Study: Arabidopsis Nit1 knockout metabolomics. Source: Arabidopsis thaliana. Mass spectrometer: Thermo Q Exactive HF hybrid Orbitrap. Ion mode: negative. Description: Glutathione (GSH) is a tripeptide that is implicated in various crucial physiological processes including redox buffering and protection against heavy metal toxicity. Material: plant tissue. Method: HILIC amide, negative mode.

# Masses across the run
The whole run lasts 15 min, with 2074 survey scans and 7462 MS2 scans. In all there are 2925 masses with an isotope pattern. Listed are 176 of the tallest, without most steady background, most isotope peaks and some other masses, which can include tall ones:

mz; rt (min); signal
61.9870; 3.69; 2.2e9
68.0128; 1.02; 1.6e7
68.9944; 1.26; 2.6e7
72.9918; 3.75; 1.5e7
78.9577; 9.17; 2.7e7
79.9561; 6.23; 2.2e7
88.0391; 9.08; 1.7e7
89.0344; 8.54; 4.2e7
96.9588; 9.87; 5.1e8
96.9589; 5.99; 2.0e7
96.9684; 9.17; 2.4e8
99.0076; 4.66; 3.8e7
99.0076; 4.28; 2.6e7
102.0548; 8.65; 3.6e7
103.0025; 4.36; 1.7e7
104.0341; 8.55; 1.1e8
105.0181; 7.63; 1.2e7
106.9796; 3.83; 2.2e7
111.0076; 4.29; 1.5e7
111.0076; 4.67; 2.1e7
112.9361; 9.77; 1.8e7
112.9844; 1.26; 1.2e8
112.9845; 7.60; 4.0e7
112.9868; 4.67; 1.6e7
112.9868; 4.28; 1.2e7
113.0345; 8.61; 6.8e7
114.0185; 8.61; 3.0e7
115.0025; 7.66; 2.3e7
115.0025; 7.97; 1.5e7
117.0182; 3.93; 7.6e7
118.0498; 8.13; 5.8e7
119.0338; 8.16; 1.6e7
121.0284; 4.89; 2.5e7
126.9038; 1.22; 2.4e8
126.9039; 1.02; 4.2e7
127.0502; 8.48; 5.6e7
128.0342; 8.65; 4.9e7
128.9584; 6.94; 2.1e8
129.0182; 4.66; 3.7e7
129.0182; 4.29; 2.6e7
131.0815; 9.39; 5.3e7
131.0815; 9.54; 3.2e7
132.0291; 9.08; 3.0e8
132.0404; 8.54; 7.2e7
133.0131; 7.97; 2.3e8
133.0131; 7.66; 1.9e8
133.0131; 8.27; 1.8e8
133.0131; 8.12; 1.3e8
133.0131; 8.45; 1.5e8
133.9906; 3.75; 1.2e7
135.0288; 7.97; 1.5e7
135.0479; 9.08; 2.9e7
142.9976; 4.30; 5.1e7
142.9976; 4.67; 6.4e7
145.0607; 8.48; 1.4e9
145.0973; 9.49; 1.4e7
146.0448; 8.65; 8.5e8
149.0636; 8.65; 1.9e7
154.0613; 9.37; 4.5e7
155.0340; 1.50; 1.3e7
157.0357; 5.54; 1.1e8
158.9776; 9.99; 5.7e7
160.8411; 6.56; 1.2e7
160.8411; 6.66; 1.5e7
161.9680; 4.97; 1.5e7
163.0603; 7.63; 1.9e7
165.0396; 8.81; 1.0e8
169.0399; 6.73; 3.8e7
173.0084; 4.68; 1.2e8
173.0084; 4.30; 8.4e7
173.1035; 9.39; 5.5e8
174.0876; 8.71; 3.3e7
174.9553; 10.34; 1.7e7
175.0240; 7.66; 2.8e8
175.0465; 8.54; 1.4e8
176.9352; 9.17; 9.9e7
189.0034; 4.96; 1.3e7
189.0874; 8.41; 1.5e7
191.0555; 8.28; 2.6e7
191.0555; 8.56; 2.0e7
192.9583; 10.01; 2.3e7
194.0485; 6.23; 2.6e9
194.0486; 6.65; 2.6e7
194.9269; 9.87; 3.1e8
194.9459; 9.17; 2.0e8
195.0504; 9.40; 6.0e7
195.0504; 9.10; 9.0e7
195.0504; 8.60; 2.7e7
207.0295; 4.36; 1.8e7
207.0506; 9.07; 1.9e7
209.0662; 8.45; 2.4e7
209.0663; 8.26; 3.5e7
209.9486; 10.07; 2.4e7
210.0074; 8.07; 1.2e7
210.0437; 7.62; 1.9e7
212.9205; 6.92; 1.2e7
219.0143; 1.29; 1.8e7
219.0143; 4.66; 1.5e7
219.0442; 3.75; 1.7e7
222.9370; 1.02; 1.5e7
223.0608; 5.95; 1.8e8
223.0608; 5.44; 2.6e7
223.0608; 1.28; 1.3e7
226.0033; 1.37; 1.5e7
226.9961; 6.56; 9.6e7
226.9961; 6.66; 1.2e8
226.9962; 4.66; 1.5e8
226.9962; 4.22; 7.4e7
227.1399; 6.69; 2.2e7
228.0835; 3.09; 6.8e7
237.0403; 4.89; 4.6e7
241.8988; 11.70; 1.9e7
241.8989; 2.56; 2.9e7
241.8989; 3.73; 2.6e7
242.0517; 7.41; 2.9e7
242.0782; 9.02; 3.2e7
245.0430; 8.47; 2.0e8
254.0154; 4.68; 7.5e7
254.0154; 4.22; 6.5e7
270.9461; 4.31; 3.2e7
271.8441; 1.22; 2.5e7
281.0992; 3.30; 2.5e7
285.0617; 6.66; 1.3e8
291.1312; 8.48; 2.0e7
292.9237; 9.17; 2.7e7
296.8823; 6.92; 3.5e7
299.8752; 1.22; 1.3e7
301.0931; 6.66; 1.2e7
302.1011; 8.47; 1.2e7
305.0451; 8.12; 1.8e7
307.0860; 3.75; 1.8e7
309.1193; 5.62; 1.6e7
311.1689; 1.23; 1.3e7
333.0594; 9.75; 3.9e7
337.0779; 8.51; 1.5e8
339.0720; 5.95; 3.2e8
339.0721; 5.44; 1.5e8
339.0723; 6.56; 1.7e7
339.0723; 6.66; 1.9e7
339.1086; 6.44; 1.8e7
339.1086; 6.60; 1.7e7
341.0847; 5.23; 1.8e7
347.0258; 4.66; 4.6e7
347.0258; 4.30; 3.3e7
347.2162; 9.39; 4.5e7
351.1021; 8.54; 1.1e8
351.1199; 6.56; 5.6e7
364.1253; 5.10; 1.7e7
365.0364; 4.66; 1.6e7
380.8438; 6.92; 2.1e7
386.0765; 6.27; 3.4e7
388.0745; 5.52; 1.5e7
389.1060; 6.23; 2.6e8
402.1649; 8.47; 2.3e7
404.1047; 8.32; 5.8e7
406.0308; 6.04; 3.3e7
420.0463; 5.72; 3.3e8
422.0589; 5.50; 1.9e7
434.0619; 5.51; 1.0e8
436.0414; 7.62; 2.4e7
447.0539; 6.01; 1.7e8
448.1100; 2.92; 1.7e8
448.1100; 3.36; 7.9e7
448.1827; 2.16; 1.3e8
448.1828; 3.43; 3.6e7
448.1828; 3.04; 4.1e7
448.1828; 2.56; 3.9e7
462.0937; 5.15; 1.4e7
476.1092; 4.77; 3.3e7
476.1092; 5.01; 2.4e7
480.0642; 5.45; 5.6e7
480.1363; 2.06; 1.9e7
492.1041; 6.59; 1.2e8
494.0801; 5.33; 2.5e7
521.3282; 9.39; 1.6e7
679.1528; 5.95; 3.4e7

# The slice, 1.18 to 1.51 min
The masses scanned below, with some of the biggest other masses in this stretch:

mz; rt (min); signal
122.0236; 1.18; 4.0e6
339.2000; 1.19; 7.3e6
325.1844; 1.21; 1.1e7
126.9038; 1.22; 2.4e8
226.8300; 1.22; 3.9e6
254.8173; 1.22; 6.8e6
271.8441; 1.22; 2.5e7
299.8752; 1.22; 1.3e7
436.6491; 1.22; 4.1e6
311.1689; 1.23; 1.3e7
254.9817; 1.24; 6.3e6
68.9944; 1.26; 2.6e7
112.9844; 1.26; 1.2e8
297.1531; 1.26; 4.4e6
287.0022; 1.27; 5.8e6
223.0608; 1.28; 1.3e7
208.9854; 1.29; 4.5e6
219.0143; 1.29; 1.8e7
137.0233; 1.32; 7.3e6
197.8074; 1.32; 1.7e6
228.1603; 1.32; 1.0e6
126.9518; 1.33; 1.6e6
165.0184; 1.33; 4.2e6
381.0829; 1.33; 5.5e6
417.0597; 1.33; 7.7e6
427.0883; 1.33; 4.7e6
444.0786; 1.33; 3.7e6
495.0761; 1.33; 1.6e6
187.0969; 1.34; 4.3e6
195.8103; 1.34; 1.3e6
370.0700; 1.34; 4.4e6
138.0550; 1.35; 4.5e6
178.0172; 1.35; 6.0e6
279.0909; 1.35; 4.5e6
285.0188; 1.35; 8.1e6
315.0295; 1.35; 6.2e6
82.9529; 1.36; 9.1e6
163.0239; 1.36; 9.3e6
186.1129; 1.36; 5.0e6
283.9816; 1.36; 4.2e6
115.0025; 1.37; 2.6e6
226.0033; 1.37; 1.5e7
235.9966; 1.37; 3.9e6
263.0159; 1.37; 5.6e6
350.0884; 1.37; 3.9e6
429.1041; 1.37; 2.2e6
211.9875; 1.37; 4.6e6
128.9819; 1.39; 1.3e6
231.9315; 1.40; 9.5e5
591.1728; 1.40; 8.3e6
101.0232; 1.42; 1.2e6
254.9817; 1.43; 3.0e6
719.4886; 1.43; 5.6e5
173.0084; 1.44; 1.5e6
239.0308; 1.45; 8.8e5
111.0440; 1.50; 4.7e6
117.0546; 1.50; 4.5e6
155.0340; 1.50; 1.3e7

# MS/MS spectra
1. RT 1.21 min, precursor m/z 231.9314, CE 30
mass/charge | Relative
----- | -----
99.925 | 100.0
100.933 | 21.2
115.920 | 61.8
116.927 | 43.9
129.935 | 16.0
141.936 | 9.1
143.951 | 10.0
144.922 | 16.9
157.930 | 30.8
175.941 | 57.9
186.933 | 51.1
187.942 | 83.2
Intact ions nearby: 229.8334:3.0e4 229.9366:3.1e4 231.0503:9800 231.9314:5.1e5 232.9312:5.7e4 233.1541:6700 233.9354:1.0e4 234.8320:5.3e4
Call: Likely inorganic or metal-containing ion. (p = 0.80)

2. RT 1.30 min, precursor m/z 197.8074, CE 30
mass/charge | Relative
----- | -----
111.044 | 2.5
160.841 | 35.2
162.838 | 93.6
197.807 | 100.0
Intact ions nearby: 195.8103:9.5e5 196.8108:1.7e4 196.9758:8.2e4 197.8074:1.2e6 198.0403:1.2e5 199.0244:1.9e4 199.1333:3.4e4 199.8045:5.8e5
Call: Likely inorganic or metal-containing ion. A better scan would help confirm this. (p = 0.78)

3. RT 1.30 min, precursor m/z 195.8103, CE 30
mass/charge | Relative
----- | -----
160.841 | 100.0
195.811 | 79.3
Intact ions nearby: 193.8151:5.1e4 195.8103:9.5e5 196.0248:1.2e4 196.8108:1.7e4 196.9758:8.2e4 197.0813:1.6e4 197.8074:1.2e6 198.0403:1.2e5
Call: Likely inorganic or metal-containing ion. (p = 0.80)

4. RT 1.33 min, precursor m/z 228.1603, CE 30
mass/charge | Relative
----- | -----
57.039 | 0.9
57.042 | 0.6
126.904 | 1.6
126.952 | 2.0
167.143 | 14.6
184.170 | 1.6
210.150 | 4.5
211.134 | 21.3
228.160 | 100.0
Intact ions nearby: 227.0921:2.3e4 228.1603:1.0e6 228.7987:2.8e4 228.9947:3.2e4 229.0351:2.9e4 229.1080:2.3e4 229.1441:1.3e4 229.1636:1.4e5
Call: C12H22NO3-; most likely C12H23NO3 as [M-H]-. No structure assigned. (p = 0.99). Likely class: Fatty Acyls.
Possible structures for C12H23NO3 [M-H]- (probability):
  12-amino-12-oxododecanoic acid, NC(=O)CCCCCCCCCCC(=O)O (in silico): 12%
  other: 88%
Peak formulas, by exact mass:
  m/z 167.143 C11H19O- (loss of CH3NO2)
  m/z 184.170 C11H22NO- (loss of CO2)
  m/z 211.134 C12H19O3- (loss of NH3)
  m/z 228.160 C12H22NO3- (precursor)

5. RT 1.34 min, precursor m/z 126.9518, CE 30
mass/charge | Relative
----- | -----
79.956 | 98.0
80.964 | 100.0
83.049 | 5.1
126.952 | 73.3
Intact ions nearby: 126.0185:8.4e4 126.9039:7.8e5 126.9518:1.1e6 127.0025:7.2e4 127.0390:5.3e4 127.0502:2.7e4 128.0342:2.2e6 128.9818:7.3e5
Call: CH3O3S2-; most likely CH4O3S2 as [M-H]-. No structure assigned. (p = 0.99).
Possible structures for CH4O3S2 [M-H]- (probability):
  sulfanylmethanesulfonic acid, O=S(=O)(O)CS: 38%
  sulfosulfanylmethane, CSS(=O)(=O)O: 37%
  other: 25%
Peak formulas, by exact mass:
  m/z 80.964 HO3S- (loss of CH2S)
  m/z 126.952 CH3O3S2- (precursor)

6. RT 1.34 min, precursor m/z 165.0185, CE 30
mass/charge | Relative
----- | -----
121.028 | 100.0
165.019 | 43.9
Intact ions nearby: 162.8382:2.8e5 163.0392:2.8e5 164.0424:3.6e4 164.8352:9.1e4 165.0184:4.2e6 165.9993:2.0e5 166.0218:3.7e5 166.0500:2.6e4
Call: C8H5O4-; most likely C8H6O4 as [M-H]-. No structure assigned. (p = 0.99).
Possible structures for C8H6O4 [M-H]- (probability):
  Terephthalic acid, O=C(O)c1ccc(C(=O)O)cc1: 10%
  other: 90%
Peak formulas, by exact mass:
  m/z 121.028 C7H5O2- (loss of CO2)
  m/z 165.019 C8H5O4- (precursor)

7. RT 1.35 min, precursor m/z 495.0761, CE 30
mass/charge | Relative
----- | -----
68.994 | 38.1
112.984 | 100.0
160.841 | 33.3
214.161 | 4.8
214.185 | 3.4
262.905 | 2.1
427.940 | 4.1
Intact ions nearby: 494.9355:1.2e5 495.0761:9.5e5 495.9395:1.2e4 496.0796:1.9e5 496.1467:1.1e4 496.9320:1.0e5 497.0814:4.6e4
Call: C19H18F3O12-; most likely C17H18O10 as [M+CF3COO]-. No structure assigned. Another ion of the same compound would help confirm this. (p = 0.92).
Peak formulas, by exact mass:
  m/z 68.994 CF3-
  m/z 112.984 C2F3O2-

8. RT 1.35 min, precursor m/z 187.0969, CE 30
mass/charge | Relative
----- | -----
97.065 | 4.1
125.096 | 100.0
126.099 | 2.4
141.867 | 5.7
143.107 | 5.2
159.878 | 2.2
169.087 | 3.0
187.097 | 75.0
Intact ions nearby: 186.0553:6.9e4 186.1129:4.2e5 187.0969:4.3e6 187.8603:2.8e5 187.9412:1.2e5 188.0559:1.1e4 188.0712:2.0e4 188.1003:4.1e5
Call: C9H15O4-; most likely C9H16O4 as [M-H]-. No structure assigned. (p = 0.90).
Possible structures for C9H16O4 [M-H]- (probability):
  Azelaic acid, O=C(O)CCCCCCCC(=O)O: 30%
  other: 70%
Peak formulas, by exact mass:
  m/z 97.065 C6H9O- (loss of C3H6O3)
  m/z 125.096 C8H13O- (loss of CH2O3)
  m/z 143.107 C8H15O2- (loss of CO2)
  m/z 187.097 C9H15O4- (precursor)

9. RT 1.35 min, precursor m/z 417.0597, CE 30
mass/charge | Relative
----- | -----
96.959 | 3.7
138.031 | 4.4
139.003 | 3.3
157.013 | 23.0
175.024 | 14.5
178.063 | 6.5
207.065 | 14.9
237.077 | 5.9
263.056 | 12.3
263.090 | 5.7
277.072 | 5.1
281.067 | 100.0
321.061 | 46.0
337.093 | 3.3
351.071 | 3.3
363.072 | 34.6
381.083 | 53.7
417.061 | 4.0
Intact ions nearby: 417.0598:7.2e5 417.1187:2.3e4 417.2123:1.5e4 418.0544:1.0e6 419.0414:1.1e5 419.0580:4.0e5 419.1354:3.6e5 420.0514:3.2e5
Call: Appears at about the same time as scan 7, and together they fit one molecule, C17H18O10, as [M+CF3COO]- there and [M+Cl]- here. That would make the ion C17H18ClO10-.

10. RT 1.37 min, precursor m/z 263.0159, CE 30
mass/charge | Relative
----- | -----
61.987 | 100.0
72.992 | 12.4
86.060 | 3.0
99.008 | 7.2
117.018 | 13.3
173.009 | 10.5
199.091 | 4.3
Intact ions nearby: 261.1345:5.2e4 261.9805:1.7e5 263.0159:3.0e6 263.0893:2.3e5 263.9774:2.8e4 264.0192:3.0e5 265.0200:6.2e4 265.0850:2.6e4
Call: Likely inorganic or metal-containing ion. A better scan would help confirm this. (p = 0.78)

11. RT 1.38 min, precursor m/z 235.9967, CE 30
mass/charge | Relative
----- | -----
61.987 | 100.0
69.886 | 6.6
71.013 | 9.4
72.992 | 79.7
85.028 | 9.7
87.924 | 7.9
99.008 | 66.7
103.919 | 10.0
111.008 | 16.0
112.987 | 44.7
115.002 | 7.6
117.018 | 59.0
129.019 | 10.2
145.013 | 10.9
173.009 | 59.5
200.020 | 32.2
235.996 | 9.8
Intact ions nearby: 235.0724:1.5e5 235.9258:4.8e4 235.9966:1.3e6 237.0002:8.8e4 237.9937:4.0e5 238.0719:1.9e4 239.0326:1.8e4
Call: Best ion formula, uncertain: C7H7ClNO6-. (p = 0.66).
Peak formulas, by exact mass:
  m/z 71.013 C3H3O2- (loss of C4H4ClNO4)
  m/z 72.992 C2HO3- (loss of C5H6ClNO3)
  m/z 85.028 C4H5O2- (loss of C3H2ClNO4)
  m/z 99.008 C4H3O3- (loss of C3H4ClNO3)
  m/z 111.008 C5H3O3- (loss of C2H4ClNO3)
  m/z 112.987 C4HO4- (loss of C3H6ClNO2)
  m/z 115.002 C4H3O4- (loss of C3H4ClNO2)
  m/z 117.018 C4H5O4- (loss of C3H2ClNO2)
  m/z 129.019 C5H5O4- (loss of C2H2ClNO2)
  m/z 145.013 C5H5O5- (loss of C2H2ClNO)
  m/z 173.009 C6H5O6- (loss of CH2ClN)
  m/z 235.996 C7H7ClNO6- (precursor)

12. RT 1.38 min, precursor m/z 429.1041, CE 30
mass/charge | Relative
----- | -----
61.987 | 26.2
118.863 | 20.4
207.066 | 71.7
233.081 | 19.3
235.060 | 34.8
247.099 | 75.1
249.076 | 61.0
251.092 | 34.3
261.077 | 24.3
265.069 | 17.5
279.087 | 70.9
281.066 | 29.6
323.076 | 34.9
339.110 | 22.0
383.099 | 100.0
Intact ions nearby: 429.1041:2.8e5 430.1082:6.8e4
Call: Candidate ion formulas, none certain: C19H17N4O8-, score 0.12.

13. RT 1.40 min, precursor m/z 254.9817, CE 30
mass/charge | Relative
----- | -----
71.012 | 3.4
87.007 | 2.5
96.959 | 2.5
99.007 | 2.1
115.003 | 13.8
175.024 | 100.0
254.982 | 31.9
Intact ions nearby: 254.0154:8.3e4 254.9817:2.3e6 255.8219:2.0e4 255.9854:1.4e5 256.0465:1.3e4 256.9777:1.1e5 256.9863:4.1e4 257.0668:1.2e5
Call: C6H7O9S-; most likely C6H8O9S as [M-H]-. No structure assigned. (p = 0.99).
Possible structures for C6H8O9S [M-H]- (probability):
  ascorbic acid 2-sulfate, O=C1OC(C(O)CO)C(O)=C1OS(=O)(=O)O: 26%
  Ascorbic acid 3-sulfate, O=C1OC(C(O)CO)C(OS(=O)(=O)O)=C1O: 8%
  other: 66%
Peak formulas, by exact mass:
  m/z 115.003 C4H3O4- (loss of C2H4O5S)
  m/z 175.024 C6H7O6- (loss of SO3)
  m/z 254.982 C6H7O9S- (precursor)

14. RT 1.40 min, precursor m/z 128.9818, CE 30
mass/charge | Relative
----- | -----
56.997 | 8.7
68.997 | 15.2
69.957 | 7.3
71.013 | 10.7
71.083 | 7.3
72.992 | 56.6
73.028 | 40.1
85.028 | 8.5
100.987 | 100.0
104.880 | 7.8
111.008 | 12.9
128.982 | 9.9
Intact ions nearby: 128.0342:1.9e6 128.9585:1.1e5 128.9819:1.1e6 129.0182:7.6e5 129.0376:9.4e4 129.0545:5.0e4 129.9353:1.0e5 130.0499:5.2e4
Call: Best ion formula, uncertain: C4HO5-. (p = 0.89).
Peak formulas, by exact mass:
  m/z 56.997 C2HO2- (loss of C2O3)
  m/z 72.992 C2HO3- (loss of C2O2)
  m/z 100.987 C3HO4- (loss of CO)
  m/z 128.982 C4HO5- (precursor)

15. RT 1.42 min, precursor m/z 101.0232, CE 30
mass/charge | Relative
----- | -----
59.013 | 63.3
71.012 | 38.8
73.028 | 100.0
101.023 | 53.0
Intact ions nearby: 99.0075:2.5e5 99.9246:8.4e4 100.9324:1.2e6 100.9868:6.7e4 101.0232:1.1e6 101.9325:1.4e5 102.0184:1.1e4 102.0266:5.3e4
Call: The ion is C4H5O3-. (p = 0.91).
Peak formulas, by exact mass:
  m/z 59.013 C2H3O2- (loss of C2H2O)
  m/z 71.012 C3H3O2- (loss of CH2O)
  m/z 73.028 C3H5O2- (loss of CO)
  m/z 101.023 C4H5O3- (precursor)

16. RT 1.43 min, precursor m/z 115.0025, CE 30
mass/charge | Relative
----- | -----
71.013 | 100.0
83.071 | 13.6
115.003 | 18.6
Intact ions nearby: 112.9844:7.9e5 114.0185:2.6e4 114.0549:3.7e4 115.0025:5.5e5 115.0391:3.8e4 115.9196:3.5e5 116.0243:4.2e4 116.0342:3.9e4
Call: The ion is C4H3O4-. A better scan would help confirm this. (p = 0.98).
Peak formulas, by exact mass:
  m/z 71.013 C3H3O2- (loss of CO2)
  m/z 115.003 C4H3O4- (precursor)

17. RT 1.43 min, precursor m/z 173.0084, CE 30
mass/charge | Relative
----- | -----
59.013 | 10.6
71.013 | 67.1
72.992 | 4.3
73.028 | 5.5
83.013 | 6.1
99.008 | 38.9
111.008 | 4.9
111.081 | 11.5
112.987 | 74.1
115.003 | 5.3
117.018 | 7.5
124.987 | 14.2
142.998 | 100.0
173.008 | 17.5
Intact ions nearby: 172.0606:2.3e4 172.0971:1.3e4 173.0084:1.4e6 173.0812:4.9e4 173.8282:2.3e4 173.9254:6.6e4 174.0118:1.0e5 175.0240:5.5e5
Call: Level 2: Dehydroascorbic acid | C6H6O6 | [M-H]- | O=C1OC(C(O)CO)C(=O)C1=O.
Peak formulas, by exact mass:
  m/z 59.013 C2H3O2- acetate or sugar cross-ring ion
  m/z 71.013 C3H3O2- (loss of C3H2O4)
  m/z 72.992 C2HO3- (loss of C4H4O3)
  m/z 73.028 C3H5O2- (loss of C3O4)
  m/z 83.013 C4H3O2- (loss of C2H2O4)
  m/z 99.008 C4H3O3- (loss of C2H2O3)
  m/z 111.008 C5H3O3- (loss of CH2O3)
  m/z 112.987 C4HO4- (loss of C2H4O2)
  m/z 115.003 C4H3O4- (loss of C2H2O2)
  m/z 142.998 C5H3O5- (loss of CH2O)
  m/z 173.008 C6H5O6- (precursor)

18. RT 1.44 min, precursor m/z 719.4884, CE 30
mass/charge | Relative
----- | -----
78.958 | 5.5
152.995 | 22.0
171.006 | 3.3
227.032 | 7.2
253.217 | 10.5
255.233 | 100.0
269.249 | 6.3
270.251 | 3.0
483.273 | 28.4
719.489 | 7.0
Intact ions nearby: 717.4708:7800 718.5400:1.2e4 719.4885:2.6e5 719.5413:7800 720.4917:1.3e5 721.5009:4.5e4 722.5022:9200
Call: Level 3: PG 16:0_16:1 | C38H73O10P | [M-H]-.
Peak formulas, by exact mass:
  m/z 78.958 O3P-
  m/z 152.995 C3H6O5P-
  m/z 253.217 C16H29O2-
  m/z 719.489 C38H72O10P- (precursor)

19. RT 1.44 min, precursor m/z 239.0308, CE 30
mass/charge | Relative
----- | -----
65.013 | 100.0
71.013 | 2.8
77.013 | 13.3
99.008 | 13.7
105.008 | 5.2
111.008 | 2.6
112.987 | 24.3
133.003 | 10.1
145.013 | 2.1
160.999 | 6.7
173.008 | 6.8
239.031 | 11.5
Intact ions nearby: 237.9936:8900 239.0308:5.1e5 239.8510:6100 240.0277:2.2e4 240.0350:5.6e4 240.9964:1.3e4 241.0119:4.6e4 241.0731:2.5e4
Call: C9H7N2O6-; most likely C9H8N2O6 as [M-H]-. No structure assigned. (p = 0.70).
Peak formulas, by exact mass:
  m/z 65.013 C3HN2- (loss of C6H6O6)
  m/z 77.013 C4HN2- (loss of C5H6O6)
  m/z 99.008 C4H3O3- (loss of C5H4N2O3)
  m/z 112.987 C4HO4- (loss of C5H6N2O2)
  m/z 173.008 C6H5O6- (loss of C3H2N2)
  m/z 239.031 C9H7N2O6- (precursor)

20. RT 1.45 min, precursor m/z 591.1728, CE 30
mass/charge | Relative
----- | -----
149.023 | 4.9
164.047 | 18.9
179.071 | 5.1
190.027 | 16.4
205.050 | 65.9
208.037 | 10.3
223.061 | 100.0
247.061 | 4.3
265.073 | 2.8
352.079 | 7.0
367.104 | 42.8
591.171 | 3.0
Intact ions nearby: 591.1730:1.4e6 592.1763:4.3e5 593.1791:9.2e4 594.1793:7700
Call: The ion is C28H31O14-. (p = 0.99).
Peak formulas, by exact mass:
  m/z 149.023 C8H5O3-
  m/z 179.071 C10H11O3-
  m/z 205.050 C11H9O4-
  m/z 223.061 C11H11O5-
  m/z 247.061 C13H11O5-
  m/z 591.171 C28H31O14- (precursor)

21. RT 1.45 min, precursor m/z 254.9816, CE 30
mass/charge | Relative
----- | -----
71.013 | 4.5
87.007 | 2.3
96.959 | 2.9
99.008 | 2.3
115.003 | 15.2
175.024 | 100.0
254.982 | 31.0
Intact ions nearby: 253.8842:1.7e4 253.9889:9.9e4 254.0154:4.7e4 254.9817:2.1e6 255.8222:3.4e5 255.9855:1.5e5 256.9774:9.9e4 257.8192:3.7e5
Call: C6H7O9S-; most likely C6H8O9S as [M-H]-. No structure assigned. (p = 0.99).
Possible structures for C6H8O9S [M-H]- (probability):
  ascorbic acid 2-sulfate, O=C1OC(C(O)CO)C(O)=C1OS(=O)(=O)O: 26%
  Ascorbic acid 3-sulfate, O=C1OC(C(O)CO)C(OS(=O)(=O)O)=C1O: 8%
  other: 66%
Peak formulas, by exact mass:
  m/z 71.013 C3H3O2- (loss of C3H4O7S)
  m/z 115.003 C4H3O4- (loss of C2H4O5S)
  m/z 175.024 C6H7O6- (loss of SO3)
  m/z 254.982 C6H7O9S- (precursor)

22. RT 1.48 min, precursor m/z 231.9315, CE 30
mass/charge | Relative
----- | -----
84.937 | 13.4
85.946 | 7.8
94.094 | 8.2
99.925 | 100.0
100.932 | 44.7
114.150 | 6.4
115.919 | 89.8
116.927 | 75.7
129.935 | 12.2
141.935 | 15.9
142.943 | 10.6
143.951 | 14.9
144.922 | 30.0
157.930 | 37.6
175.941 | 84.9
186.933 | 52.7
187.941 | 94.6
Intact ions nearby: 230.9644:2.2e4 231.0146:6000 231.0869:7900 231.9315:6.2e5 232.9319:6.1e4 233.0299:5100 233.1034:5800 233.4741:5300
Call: Likely inorganic or metal-containing ion. (p = 0.80)

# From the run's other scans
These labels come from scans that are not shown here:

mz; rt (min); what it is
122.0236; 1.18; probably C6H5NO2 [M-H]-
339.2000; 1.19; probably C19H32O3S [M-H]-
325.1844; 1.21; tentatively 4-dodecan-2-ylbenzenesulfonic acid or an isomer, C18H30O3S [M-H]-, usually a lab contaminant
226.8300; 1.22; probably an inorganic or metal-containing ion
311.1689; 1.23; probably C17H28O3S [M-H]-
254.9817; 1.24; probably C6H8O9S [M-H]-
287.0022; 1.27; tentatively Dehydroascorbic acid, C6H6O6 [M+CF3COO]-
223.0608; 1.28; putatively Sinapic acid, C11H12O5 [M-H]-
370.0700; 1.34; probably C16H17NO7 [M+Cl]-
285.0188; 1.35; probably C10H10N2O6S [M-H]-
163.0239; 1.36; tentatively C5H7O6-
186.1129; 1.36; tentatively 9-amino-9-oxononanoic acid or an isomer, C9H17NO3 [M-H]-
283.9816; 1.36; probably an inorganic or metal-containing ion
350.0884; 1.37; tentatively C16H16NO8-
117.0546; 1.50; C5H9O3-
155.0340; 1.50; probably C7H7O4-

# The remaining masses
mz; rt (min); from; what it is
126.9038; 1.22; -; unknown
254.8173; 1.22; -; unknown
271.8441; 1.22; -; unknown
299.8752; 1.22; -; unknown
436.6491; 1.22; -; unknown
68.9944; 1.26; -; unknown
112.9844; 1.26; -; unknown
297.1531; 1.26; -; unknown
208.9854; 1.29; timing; probably [M+Cl]- of the molecule that gives 287.0022 (tentatively Dehydroascorbic acid)
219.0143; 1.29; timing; probably [M+HCOO]- of the molecule that gives 287.0022 (tentatively Dehydroascorbic acid)
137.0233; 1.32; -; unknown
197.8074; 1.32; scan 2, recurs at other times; probably an inorganic or metal-containing ion (perhaps background, or a peak's tail)
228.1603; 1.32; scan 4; probably C12H23NO3 [M-H]-
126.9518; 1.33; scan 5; probably CH4O3S2 [M-H]-
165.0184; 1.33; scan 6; probably C8H6O4 [M-H]-
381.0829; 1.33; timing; probably [M-H]- of the molecule that gives 495.0761 (C17H18O10)
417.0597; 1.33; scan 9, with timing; probably [M+Cl]- of the molecule that gives 495.0761 (C17H18O10)
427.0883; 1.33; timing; probably [M+HCOO]- of the molecule that gives 495.0761 (C17H18O10)
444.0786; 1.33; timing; probably [M+NO3]- of the molecule that gives 495.0761 (C17H18O10)
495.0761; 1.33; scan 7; probably C17H18O10 [M+CF3COO]-
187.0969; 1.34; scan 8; probably C9H16O4 [M-H]-
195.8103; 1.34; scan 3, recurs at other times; probably an inorganic or metal-containing ion (perhaps background, or a peak's tail)
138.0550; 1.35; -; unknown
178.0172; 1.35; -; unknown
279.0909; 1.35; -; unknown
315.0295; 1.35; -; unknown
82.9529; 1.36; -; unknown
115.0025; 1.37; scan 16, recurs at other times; probably C4H3O4- (perhaps background, or a peak's tail)
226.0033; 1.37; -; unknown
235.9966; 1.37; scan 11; tentatively C7H7ClNO6-
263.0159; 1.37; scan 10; probably an inorganic or metal-containing ion
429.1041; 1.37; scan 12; unknown
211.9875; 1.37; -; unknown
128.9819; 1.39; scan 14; tentatively C4HO5-
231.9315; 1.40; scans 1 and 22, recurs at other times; probably an inorganic or metal-containing ion (perhaps background, or a peak's tail)
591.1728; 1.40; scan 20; C28H31O14-
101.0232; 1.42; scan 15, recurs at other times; C4H5O3- (perhaps background, or a peak's tail)
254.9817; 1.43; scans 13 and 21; probably C6H8O9S [M-H]-
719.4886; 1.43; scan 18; PG 16:0_16:1 or its isomer BMP, C38H73O10P [M-H]-
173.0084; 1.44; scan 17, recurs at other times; putatively Dehydroascorbic acid, C6H6O6 [M-H]- (perhaps background, or a peak's tail)
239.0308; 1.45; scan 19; probably C9H8N2O6 [M-H]-
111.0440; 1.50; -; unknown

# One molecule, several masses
- At 1.27 min, 3 masses probably come from one molecule, tentatively Dehydroascorbic acid (C6H6O6): 287.0022 [M+CF3COO]-, 219.0143 [M+HCOO]- and 208.9854 [M+Cl]-.
- At 1.33 min, 5 masses probably come from one molecule, C17H18O10: 495.0761 [M+CF3COO]-, 381.0829 [M-H]-, 427.0883 [M+HCOO]-, 417.0597 [M+Cl]- and 444.0786 [M+NO3]-.